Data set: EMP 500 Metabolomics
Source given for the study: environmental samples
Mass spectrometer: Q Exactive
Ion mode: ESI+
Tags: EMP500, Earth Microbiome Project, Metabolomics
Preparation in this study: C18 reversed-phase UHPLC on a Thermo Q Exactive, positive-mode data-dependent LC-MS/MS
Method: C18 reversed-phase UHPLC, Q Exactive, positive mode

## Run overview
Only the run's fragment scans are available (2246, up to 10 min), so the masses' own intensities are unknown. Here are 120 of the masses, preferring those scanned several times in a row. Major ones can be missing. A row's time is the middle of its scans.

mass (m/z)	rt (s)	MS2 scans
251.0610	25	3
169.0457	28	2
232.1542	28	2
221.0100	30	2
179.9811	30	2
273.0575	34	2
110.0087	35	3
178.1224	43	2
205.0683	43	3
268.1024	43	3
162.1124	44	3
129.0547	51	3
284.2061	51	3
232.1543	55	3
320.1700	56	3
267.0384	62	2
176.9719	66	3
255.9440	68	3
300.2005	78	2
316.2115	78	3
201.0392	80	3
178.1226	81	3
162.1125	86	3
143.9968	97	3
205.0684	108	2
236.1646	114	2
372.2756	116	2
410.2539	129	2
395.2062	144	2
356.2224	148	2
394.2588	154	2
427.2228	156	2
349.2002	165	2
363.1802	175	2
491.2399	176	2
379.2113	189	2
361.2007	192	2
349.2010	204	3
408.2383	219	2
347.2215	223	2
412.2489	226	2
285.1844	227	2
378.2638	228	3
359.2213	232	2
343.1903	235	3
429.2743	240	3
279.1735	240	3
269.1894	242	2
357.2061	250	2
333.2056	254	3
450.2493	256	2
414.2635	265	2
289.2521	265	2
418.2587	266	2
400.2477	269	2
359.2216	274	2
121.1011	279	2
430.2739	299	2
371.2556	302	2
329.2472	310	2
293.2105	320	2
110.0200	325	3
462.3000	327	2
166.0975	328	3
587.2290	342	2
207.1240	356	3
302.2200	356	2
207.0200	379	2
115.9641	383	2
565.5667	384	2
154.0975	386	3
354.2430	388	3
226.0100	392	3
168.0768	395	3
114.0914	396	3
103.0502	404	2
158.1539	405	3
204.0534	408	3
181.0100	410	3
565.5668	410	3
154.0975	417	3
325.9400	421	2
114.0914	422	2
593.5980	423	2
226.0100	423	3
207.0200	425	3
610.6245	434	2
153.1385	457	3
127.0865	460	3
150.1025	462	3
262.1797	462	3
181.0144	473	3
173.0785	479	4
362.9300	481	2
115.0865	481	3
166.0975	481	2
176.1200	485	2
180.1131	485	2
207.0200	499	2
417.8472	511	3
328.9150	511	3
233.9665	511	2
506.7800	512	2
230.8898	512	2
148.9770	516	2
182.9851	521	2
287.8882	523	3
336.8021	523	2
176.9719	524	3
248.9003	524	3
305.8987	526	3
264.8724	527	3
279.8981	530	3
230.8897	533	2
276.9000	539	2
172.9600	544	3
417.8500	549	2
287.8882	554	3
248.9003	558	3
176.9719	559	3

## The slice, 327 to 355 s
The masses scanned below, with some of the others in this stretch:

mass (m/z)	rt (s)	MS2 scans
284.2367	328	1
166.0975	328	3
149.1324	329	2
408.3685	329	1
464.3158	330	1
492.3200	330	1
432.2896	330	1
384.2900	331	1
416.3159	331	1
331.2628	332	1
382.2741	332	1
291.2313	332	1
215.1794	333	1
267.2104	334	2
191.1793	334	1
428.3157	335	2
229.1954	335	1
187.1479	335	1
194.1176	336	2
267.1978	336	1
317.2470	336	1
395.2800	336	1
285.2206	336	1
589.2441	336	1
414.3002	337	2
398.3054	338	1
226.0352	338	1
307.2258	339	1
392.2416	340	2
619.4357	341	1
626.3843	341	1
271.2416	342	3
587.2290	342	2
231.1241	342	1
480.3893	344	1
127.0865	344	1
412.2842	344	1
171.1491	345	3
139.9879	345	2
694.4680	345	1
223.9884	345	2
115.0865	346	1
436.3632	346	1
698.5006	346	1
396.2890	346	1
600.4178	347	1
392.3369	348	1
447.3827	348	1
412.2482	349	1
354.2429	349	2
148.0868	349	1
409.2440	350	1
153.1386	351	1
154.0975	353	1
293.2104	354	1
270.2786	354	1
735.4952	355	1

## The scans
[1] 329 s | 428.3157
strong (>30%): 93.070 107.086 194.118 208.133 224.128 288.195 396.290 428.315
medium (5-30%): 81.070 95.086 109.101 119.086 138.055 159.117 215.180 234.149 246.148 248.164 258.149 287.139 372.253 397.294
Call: Ion formula probably C27H42NO3+. (p = 0.75).
Peak formulas, by exact mass: 81.070 = C6H9+ | 93.070 = C7H9+ | 95.086 = C7H11+ | 107.086 = C8H11+ | 109.101 = C8H13+ | 119.086 = C9H11+ | 138.055 = C7H8NO2+ | 159.117 = C12H15+ | 194.118 = C11H16NO2+ | 208.133 = C12H18NO2+ | 215.180 = C16H23+ | 224.128 = C12H18NO3+ | 234.149 = C14H20NO2+ | 246.148 = C15H20NO2+ | 248.164 = C15H22NO2+ | 258.149 = C16H20NO2+ | 288.195 = C18H26NO2+ | 372.253 = C23H34NO3+ (loss of C4H8) | 396.290 = C26H38NO2+ (loss of CH4O) | 428.315 = C27H42NO3+ (precursor)

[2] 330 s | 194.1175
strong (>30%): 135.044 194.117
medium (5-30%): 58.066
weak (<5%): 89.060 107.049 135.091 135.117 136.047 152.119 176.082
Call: Likely formula C11H16NO2 ([M]+, ion C11H16NO2+). (p = 0.88).
Peak formulas, by exact mass: 58.066 = C3H8N+ | 107.049 = C7H7O+ (loss of C4H9NO) | 135.044 = C8H7O2+ (loss of C3H9N) | 194.117 = C11H16NO2+ (precursor)
Candidates for C11H16NO2 [M]+, with the chance of each: (4-carboxyphenyl)methyl-trimethylazanium, C[N+](C)(C)Cc1ccc(C(=O)O)cc1, p=57% | (3-carboxyphenyl)methyl-trimethylazanium, C[N+](C)(C)Cc1cccc(C(=O)O)c1, p=6% | other, p=37%

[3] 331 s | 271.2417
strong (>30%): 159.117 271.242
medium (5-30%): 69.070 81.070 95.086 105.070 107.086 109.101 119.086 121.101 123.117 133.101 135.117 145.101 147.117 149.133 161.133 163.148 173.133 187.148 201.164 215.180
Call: The ion is C20H31+. (p = 1.00).
Peak formulas, by exact mass: 69.070 = C5H9+ | 81.070 = C6H9+ | 95.086 = C7H11+ | 105.070 = C8H9+ | 107.086 = C8H11+ | 109.101 = C8H13+ | 119.086 = C9H11+ | 121.101 = C9H13+ | 123.117 = C9H15+ | 133.101 = C10H13+ | 135.117 = C10H15+ | 147.117 = C11H15+ | 149.133 = C11H17+ | 159.117 = C12H15+ | 161.133 = C12H17+ | 163.148 = C12H19+ | 173.133 = C13H17+ (loss of C7H14) | 187.148 = C14H19+ (loss of C6H12) | 201.164 = C15H21+ (loss of C5H10) | 215.180 = C16H23+ (loss of C4H8) | 271.242 = C20H31+ (precursor)

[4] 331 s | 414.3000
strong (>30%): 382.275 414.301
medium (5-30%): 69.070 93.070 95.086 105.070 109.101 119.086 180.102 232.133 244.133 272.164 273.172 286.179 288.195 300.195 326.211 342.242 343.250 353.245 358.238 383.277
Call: Ion formula probably C26H40NO3+. (p = 0.87).
Peak formulas, by exact mass: 69.070 = C5H9+ | 93.070 = C7H9+ | 95.086 = C7H11+ | 105.070 = C8H9+ | 109.101 = C8H13+ | 119.086 = C9H11+ | 180.102 = C10H14NO2+ | 232.133 = C14H18NO2+ | 244.133 = C15H18NO2+ | 272.164 = C17H22NO2+ | 273.172 = C17H23NO2+• | 286.179 = C18H24NO2+ | 288.195 = C18H26NO2+ | 300.195 = C19H26NO2+ | 326.211 = C21H28NO2+ (loss of C5H12O) | 342.242 = C22H32NO2+ (loss of C4H8O) | 343.250 = C22H33NO2+• | 358.238 = C22H32NO3+ (loss of C4H8) | 382.275 = C25H36NO2+ (loss of CH4O) | 414.301 = C26H40NO3+ (precursor)

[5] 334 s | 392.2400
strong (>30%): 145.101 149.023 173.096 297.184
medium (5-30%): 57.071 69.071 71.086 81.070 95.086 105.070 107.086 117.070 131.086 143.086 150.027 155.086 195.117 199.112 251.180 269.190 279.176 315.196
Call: Likely formula C22H30O5 ([M+NH4]+, ion C22H34NO5+). (p = 0.95).
Peak formulas, by exact mass: 57.071 = C4H9+ | 69.071 = C5H9+ | 71.086 = C5H11+ | 81.070 = C6H9+ | 95.086 = C7H11+ | 105.070 = C8H9+ | 107.086 = C8H11+ | 117.070 = C9H9+ | 143.086 = C11H11+ | 149.023 = C8H5O3+ | 155.086 = C12H11+ | 173.096 = C12H13O+ | 195.117 = C15H15+ | 199.112 = C14H15O+ | 251.180 = C19H23+ | 269.190 = C19H25O+ | 297.184 = C20H25O2+ | 315.196 = C20H27O3+ (loss of C2H7NO2)

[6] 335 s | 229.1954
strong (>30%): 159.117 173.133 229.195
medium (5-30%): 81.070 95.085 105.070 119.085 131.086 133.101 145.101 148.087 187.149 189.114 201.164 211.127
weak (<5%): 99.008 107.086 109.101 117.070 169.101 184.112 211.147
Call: The ion is C17H25+. (p = 1.00).
Peak formulas, by exact mass: 81.070 = C6H9+ | 95.085 = C7H11+ | 105.070 = C8H9+ | 109.101 = C8H13+ | 117.070 = C9H9+ | 119.085 = C9H11+ | 133.101 = C10H13+ (loss of C7H12) | 159.117 = C12H15+ (loss of C5H10) | 173.133 = C13H17+ (loss of C4H8) | 187.149 = C14H19+ (loss of C3H6) | 201.164 = C15H21+ (loss of C2H4) | 229.195 = C17H25+ (precursor)

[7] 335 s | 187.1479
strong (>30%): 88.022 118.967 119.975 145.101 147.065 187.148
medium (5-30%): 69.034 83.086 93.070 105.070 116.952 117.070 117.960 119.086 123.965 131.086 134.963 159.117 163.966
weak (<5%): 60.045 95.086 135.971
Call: Ion formula probably C14H19+.

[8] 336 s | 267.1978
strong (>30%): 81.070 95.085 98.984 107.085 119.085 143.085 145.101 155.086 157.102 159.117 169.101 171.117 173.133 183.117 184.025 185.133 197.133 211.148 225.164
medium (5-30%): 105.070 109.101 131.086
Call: No confident match or formula.

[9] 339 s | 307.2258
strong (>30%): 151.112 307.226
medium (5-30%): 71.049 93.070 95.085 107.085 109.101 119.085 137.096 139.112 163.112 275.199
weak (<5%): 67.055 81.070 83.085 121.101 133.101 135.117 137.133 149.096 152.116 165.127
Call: Level 3: related to the [M+H]+ ion of 5'-Carboxy-alpha-chromanol, Cc1c(C)c2c(c(C)c1O)CCC(C)(CCCC(C)C(=O)O)O2, with +H2 -O (-13.9793 Da). So [M+H]+ of C19H30O3. Most simply a carbonyl reduced to CH2, position undetermined. The formula is firmer than the structure.
Peak formulas, by exact mass: 67.055 = C5H7+ | 81.070 = C6H9+ | 83.085 = C6H11+ | 93.070 = C7H9+ | 95.085 = C7H11+ | 107.085 = C8H11+ | 109.101 = C8H13+ | 119.085 = C9H11+ | 121.101 = C9H13+ | 133.101 = C10H13+ | 135.117 = C10H15+ | 137.096 = C9H13O+ | 137.133 = C10H17+ | 139.112 = C9H15O+ | 151.112 = C10H15O+ | 163.112 = C11H15O+ | 307.226 = C19H31O3+ (precursor)

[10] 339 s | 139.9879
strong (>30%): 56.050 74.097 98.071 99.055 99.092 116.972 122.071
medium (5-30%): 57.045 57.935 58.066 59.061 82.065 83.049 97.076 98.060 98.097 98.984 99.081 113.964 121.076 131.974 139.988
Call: Not annotated.

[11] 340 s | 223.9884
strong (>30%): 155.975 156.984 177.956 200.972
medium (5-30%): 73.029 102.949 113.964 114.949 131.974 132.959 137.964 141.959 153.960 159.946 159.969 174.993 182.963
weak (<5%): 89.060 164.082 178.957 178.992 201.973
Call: Likely inorganic or metal-containing ion. (p = 0.80)

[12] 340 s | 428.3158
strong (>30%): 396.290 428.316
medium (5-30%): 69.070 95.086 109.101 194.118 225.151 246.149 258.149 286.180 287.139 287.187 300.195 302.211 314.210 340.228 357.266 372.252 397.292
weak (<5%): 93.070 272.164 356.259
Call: Likely formula C27H41NO3 ([M+H]+, ion C27H42NO3+). (p = 0.74).
Peak formulas, by exact mass: 69.070 = C5H9+ | 93.070 = C7H9+ | 95.086 = C7H11+ | 109.101 = C8H13+ | 194.118 = C11H16NO2+ | 225.151 = C16H19N+• | 246.149 = C15H20NO2+ | 258.149 = C16H20NO2+ | 272.164 = C17H22NO2+ | 286.180 = C18H24NO2+ | 287.187 = C18H25NO2+• | 300.195 = C19H26NO2+ | 302.211 = C19H28NO2+ | 340.228 = C22H30NO2+ (loss of C5H12O) | 356.259 = C23H34NO2+ (loss of C4H8O) | 357.266 = C23H35NO2+• | 372.252 = C23H34NO3+ (loss of C4H8) | 396.290 = C26H38NO2+ (loss of CH4O) | 428.316 = C27H42NO3+ (precursor)

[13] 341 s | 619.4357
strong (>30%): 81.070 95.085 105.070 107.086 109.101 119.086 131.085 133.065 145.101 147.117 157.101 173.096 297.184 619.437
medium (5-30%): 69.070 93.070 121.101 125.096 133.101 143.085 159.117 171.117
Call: Ion formula probably C40H59O5+. A better scan would help confirm this. (p = 0.90).
Peak formulas, by exact mass: 69.070 = C5H9+ | 81.070 = C6H9+ | 93.070 = C7H9+ | 95.085 = C7H11+ | 105.070 = C8H9+ | 107.086 = C8H11+ | 109.101 = C8H13+ | 119.086 = C9H11+ | 121.101 = C9H13+ | 125.096 = C8H13O+ | 133.065 = C9H9O+ | 133.101 = C10H13+ | 143.085 = C11H11+ | 147.117 = C11H15+ | 157.101 = C12H13+ | 159.117 = C12H15+ | 171.117 = C13H15+ | 173.096 = C12H13O+ | 297.184 = C20H25O2+ | 619.437 = C40H59O5+ (precursor)

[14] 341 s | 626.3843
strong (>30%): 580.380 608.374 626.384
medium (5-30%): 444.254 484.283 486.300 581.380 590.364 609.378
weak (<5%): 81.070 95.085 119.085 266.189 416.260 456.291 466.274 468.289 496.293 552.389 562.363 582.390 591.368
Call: Ion formula probably C40H52NO5+. (p = 0.59).
Peak formulas, by exact mass: 444.254 = C29H34NO3+ | 484.283 = C32H38NO3+ | 486.300 = C32H40NO3+ | 580.380 = C39H50NO3+ (loss of CH2O2) | 590.364 = C40H48NO3+ (loss of 2 H2O) | 608.374 = C40H50NO4+ (loss of H2O) | 626.384 = C40H52NO5+ (precursor)
Candidates for C40H51NO5 [M+H]+, with the chance of each: C=C(C)C1C(=O)c2c3c(cc4c5c(n1c24)C1(C)C(CCC2C4(C)CC(OC)OC4CCC21C)C5)C1=CC(C)(C)OC(C)(C)C1C3O, p=6% | C=C(C)C1C(=O)c2c3c(cc4c5c(n1c24)C1(C)C(CCC2C4(C)CCC(O)OC4CCC21C)C5)C1=CC(C)(C)OC(C)(C)C1C3O, p=6% | C=C(C)C1C(=O)c2c3c(cc4c5c(n1c24)C1(C)C(CCC2C(C)(C=CC=O)C(O)CCC21C)C5)C1CC(C)(C)OC(C)(C)C1C3O, p=4% | C=C(C)c1c(O)c2c3c(cc4c5c(n1c42)C1(C)C(CCC2C4(C)CCC(O)OC4CCC21C)C5)C1=CC(C)(C)OC(C)(C)C1C3O, p=3% | other, p=81%

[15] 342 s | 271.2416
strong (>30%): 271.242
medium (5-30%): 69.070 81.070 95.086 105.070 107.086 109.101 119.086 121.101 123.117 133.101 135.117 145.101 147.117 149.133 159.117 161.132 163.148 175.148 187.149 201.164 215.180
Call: The ion is C20H31+. (p = 1.00).
Peak formulas, by exact mass: 69.070 = C5H9+ | 81.070 = C6H9+ | 95.086 = C7H11+ | 105.070 = C8H9+ | 107.086 = C8H11+ | 109.101 = C8H13+ | 119.086 = C9H11+ | 121.101 = C9H13+ | 123.117 = C9H15+ | 133.101 = C10H13+ | 135.117 = C10H15+ | 147.117 = C11H15+ | 149.133 = C11H17+ | 159.117 = C12H15+ | 161.132 = C12H17+ | 163.148 = C12H19+ | 175.148 = C13H19+ (loss of C7H12) | 187.149 = C14H19+ (loss of C6H12) | 201.164 = C15H21+ (loss of C5H10) | 215.180 = C16H23+ (loss of C4H8) | 271.242 = C20H31+ (precursor)

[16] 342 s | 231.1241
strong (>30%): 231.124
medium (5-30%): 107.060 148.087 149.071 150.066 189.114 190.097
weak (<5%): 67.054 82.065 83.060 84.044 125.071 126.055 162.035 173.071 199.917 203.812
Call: The ion is C12H15N4O+. (p = 1.00).
Peak formulas, by exact mass: 67.054 = C5H7+ | 82.065 = C5H8N+ | 83.060 = C4H7N2+ | 84.044 = C4H6NO+ | 107.060 = C6H7N2+ | 125.071 = C6H9N2O+ | 148.087 = C8H10N3+ (loss of C4H5NO) | 149.071 = C8H9N2O+ (loss of C4H6N2) | 150.066 = C7H8N3O+ (loss of C5H7N) | 173.071 = C10H9N2O+ (loss of C2H6N2) | 189.114 = C10H13N4+ (loss of C2H2O) | 190.097 = C10H12N3O+ (loss of C2H3N) | 231.124 = C12H15N4O+ (precursor)

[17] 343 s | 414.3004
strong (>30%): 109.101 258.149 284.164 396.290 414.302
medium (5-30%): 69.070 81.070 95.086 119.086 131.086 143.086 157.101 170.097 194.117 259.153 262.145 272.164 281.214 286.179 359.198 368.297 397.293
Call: The ion is C26H40NO3+. (p = 0.98).
Peak formulas, by exact mass: 69.070 = C5H9+ | 81.070 = C6H9+ | 95.086 = C7H11+ | 109.101 = C8H13+ | 119.086 = C9H11+ | 143.086 = C11H11+ | 157.101 = C12H13+ | 170.097 = C12H12N+ | 194.117 = C11H16NO2+ | 258.149 = C16H20NO2+ | 262.145 = C15H20NO3+ | 272.164 = C17H22NO2+ | 281.214 = C20H27N+• | 284.164 = C18H22NO2+ | 368.297 = C25H38NO+ (loss of CH2O2) | 396.290 = C26H38NO2+ (loss of H2O) | 414.302 = C26H40NO3+ (precursor)

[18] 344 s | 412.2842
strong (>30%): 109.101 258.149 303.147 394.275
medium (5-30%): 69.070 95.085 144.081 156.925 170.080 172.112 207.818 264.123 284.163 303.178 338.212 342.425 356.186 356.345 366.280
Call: The ion is C26H38NO3+. (p = 0.98).
Peak formulas, by exact mass: 69.070 = C5H9+ | 95.085 = C7H11+ | 109.101 = C8H13+ | 144.081 = C10H10N+ | 172.112 = C12H14N+ | 258.149 = C16H20NO2+ | 284.163 = C18H22NO2+ | 338.212 = C22H28NO2+ (loss of C4H10O) | 366.280 = C25H36NO+ (loss of CH2O2) | 394.275 = C26H36NO2+ (loss of H2O)
Candidates for C26H37NO3 [M+H]+, with the chance of each: Dysolenticin J, CC1(C)C(O)CCC2(C)C3CCC4(C)C(C5=CC(=O)NC5=O)CCC4(C)C3=CCC12, p=13% | other, p=87%

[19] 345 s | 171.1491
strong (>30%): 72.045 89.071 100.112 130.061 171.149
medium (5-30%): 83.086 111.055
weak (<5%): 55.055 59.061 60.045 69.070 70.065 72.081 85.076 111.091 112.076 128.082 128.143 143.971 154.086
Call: Likely formula C9H18N2O ([M+H]+, ion C9H19N2O+). (p = 0.91).
Peak formulas, by exact mass: 72.045 = C3H6NO+ (loss of C6H13N) | 83.086 = C6H11+ (loss of C3H8N2O) | 89.071 = C3H9N2O+ (loss of C6H10) | 100.112 = C6H14N+ (loss of C3H5NO) | 171.149 = C9H19N2O+ (precursor)

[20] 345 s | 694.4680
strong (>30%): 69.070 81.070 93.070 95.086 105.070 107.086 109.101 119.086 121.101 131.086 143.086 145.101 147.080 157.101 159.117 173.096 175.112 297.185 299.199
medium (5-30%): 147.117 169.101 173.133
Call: Ion formula probably C42H64NO7+. (p = 0.57).
Peak formulas, by exact mass: 69.070 = C5H9+ | 81.070 = C6H9+ | 93.070 = C7H9+ | 95.086 = C7H11+ | 105.070 = C8H9+ | 107.086 = C8H11+ | 109.101 = C8H13+ | 119.086 = C9H11+ | 121.101 = C9H13+ | 143.086 = C11H11+ | 147.080 = C10H11O+ | 147.117 = C11H15+ | 157.101 = C12H13+ | 159.117 = C12H15+ | 169.101 = C13H13+ | 173.096 = C12H13O+ | 173.133 = C13H17+ | 175.112 = C12H15O+ | 297.185 = C20H25O2+ | 299.199 = C20H27O2+

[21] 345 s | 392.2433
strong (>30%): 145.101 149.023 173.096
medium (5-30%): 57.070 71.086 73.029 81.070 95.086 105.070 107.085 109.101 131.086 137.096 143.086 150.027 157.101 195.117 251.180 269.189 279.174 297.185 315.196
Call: Likely formula C22H30O5 ([M+NH4]+, ion C22H34NO5+). (p = 0.95).
Peak formulas, by exact mass: 57.070 = C4H9+ | 71.086 = C5H11+ | 73.029 = C3H5O2+ | 81.070 = C6H9+ | 95.086 = C7H11+ | 105.070 = C8H9+ | 107.085 = C8H11+ | 109.101 = C8H13+ | 137.096 = C9H13O+ | 143.086 = C11H11+ | 149.023 = C8H5O3+ | 157.101 = C12H13+ | 173.096 = C12H13O+ | 195.117 = C15H15+ | 251.180 = C19H23+ | 279.174 = C20H23O+ | 297.185 = C20H25O2+ | 315.196 = C20H27O3+ (loss of C2H7NO2)

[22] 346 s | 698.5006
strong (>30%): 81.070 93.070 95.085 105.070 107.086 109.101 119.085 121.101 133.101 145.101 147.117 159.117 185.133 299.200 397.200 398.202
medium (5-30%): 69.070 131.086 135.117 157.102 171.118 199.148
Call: Fragments with one fitting formula: 159.117 C12H15+, 157.102 C12H13+, 147.117 C11H15+, 135.117 C10H15+, 133.101 C10H13+, 121.101 C9H13+, 119.085 C9H11+, 109.101 C8H13+, 107.086 C8H11+, 105.070 C8H9+, 95.085 C7H11+, 93.070 C7H9+, 81.070 C6H9+, 69.070 C5H9+. Candidate ion formulas, none certain: C42H68NO7+ 0.12.

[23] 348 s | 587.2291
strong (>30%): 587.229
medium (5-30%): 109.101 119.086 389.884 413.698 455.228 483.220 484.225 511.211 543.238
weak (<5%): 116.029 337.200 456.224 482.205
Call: Ion formula probably C35H31N4O5+. A better scan would help confirm this.

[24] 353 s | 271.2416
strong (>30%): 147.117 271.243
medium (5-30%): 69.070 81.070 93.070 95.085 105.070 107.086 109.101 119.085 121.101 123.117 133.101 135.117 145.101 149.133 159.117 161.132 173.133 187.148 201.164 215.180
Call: The ion is C20H31+. (p = 1.00).
Peak formulas, by exact mass: 69.070 = C5H9+ | 81.070 = C6H9+ | 93.070 = C7H9+ | 95.085 = C7H11+ | 105.070 = C8H9+ | 107.086 = C8H11+ | 109.101 = C8H13+ | 119.085 = C9H11+ | 121.101 = C9H13+ | 123.117 = C9H15+ | 133.101 = C10H13+ | 135.117 = C10H15+ | 147.117 = C11H15+ | 149.133 = C11H17+ | 159.117 = C12H15+ | 161.132 = C12H17+ | 173.133 = C13H17+ (loss of C7H14) | 187.148 = C14H19+ (loss of C6H12) | 201.164 = C15H21+ (loss of C5H10) | 215.180 = C16H23+ (loss of C4H8) | 271.243 = C20H31+ (precursor)

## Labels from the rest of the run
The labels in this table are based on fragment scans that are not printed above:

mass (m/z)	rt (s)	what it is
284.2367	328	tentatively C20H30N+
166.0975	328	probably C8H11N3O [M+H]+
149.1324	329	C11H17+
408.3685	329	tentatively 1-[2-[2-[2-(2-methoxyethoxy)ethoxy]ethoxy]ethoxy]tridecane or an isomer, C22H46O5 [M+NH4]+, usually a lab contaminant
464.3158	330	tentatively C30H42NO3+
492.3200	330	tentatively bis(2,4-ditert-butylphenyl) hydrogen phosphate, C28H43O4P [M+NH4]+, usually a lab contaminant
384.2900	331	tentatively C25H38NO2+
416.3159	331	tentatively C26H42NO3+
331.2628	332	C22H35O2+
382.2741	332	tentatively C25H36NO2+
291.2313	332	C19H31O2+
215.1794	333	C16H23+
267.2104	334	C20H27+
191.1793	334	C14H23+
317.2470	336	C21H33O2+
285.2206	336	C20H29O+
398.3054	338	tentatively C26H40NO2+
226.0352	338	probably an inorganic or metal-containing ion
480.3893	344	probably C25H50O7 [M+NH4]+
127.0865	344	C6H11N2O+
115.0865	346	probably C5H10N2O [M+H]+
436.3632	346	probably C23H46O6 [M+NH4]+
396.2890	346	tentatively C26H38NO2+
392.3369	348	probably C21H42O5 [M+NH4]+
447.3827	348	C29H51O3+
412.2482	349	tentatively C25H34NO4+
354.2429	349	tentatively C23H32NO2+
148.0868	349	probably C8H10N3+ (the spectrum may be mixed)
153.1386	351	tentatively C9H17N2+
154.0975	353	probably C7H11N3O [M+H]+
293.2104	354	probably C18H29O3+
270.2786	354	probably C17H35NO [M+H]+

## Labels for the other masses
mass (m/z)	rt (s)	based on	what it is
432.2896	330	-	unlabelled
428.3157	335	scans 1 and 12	probably C27H41NO3 [M+H]+
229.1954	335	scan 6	C17H25+
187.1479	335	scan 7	tentatively C14H19+
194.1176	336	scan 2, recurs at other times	probably C11H16NO2 [M]+ (perhaps background, or a peak's tail)
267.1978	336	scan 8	unlabelled
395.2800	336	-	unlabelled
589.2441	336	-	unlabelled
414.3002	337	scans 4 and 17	tentatively C26H40NO3+
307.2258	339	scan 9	probably C19H30O3 [M+H]+
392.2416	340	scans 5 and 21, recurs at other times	probably C22H30O5 [M+NH4]+ (perhaps background, or a peak's tail)
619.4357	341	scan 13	tentatively C40H59O5+
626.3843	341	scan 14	tentatively C40H52NO5+
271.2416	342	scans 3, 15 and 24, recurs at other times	C20H31+ (perhaps background, or a peak's tail)
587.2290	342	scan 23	tentatively C35H31N4O5+
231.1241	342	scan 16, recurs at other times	C12H15N4O+ (perhaps background, or a peak's tail)
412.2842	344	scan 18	C26H38NO3+
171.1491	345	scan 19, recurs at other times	probably C9H18N2O [M+H]+ (perhaps background, or a peak's tail)
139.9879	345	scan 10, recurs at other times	unlabelled (perhaps background, or a peak's tail)
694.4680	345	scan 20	tentatively C42H64NO7+
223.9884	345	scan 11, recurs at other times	probably an inorganic or metal-containing ion (perhaps background, or a peak's tail)
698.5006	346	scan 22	unlabelled
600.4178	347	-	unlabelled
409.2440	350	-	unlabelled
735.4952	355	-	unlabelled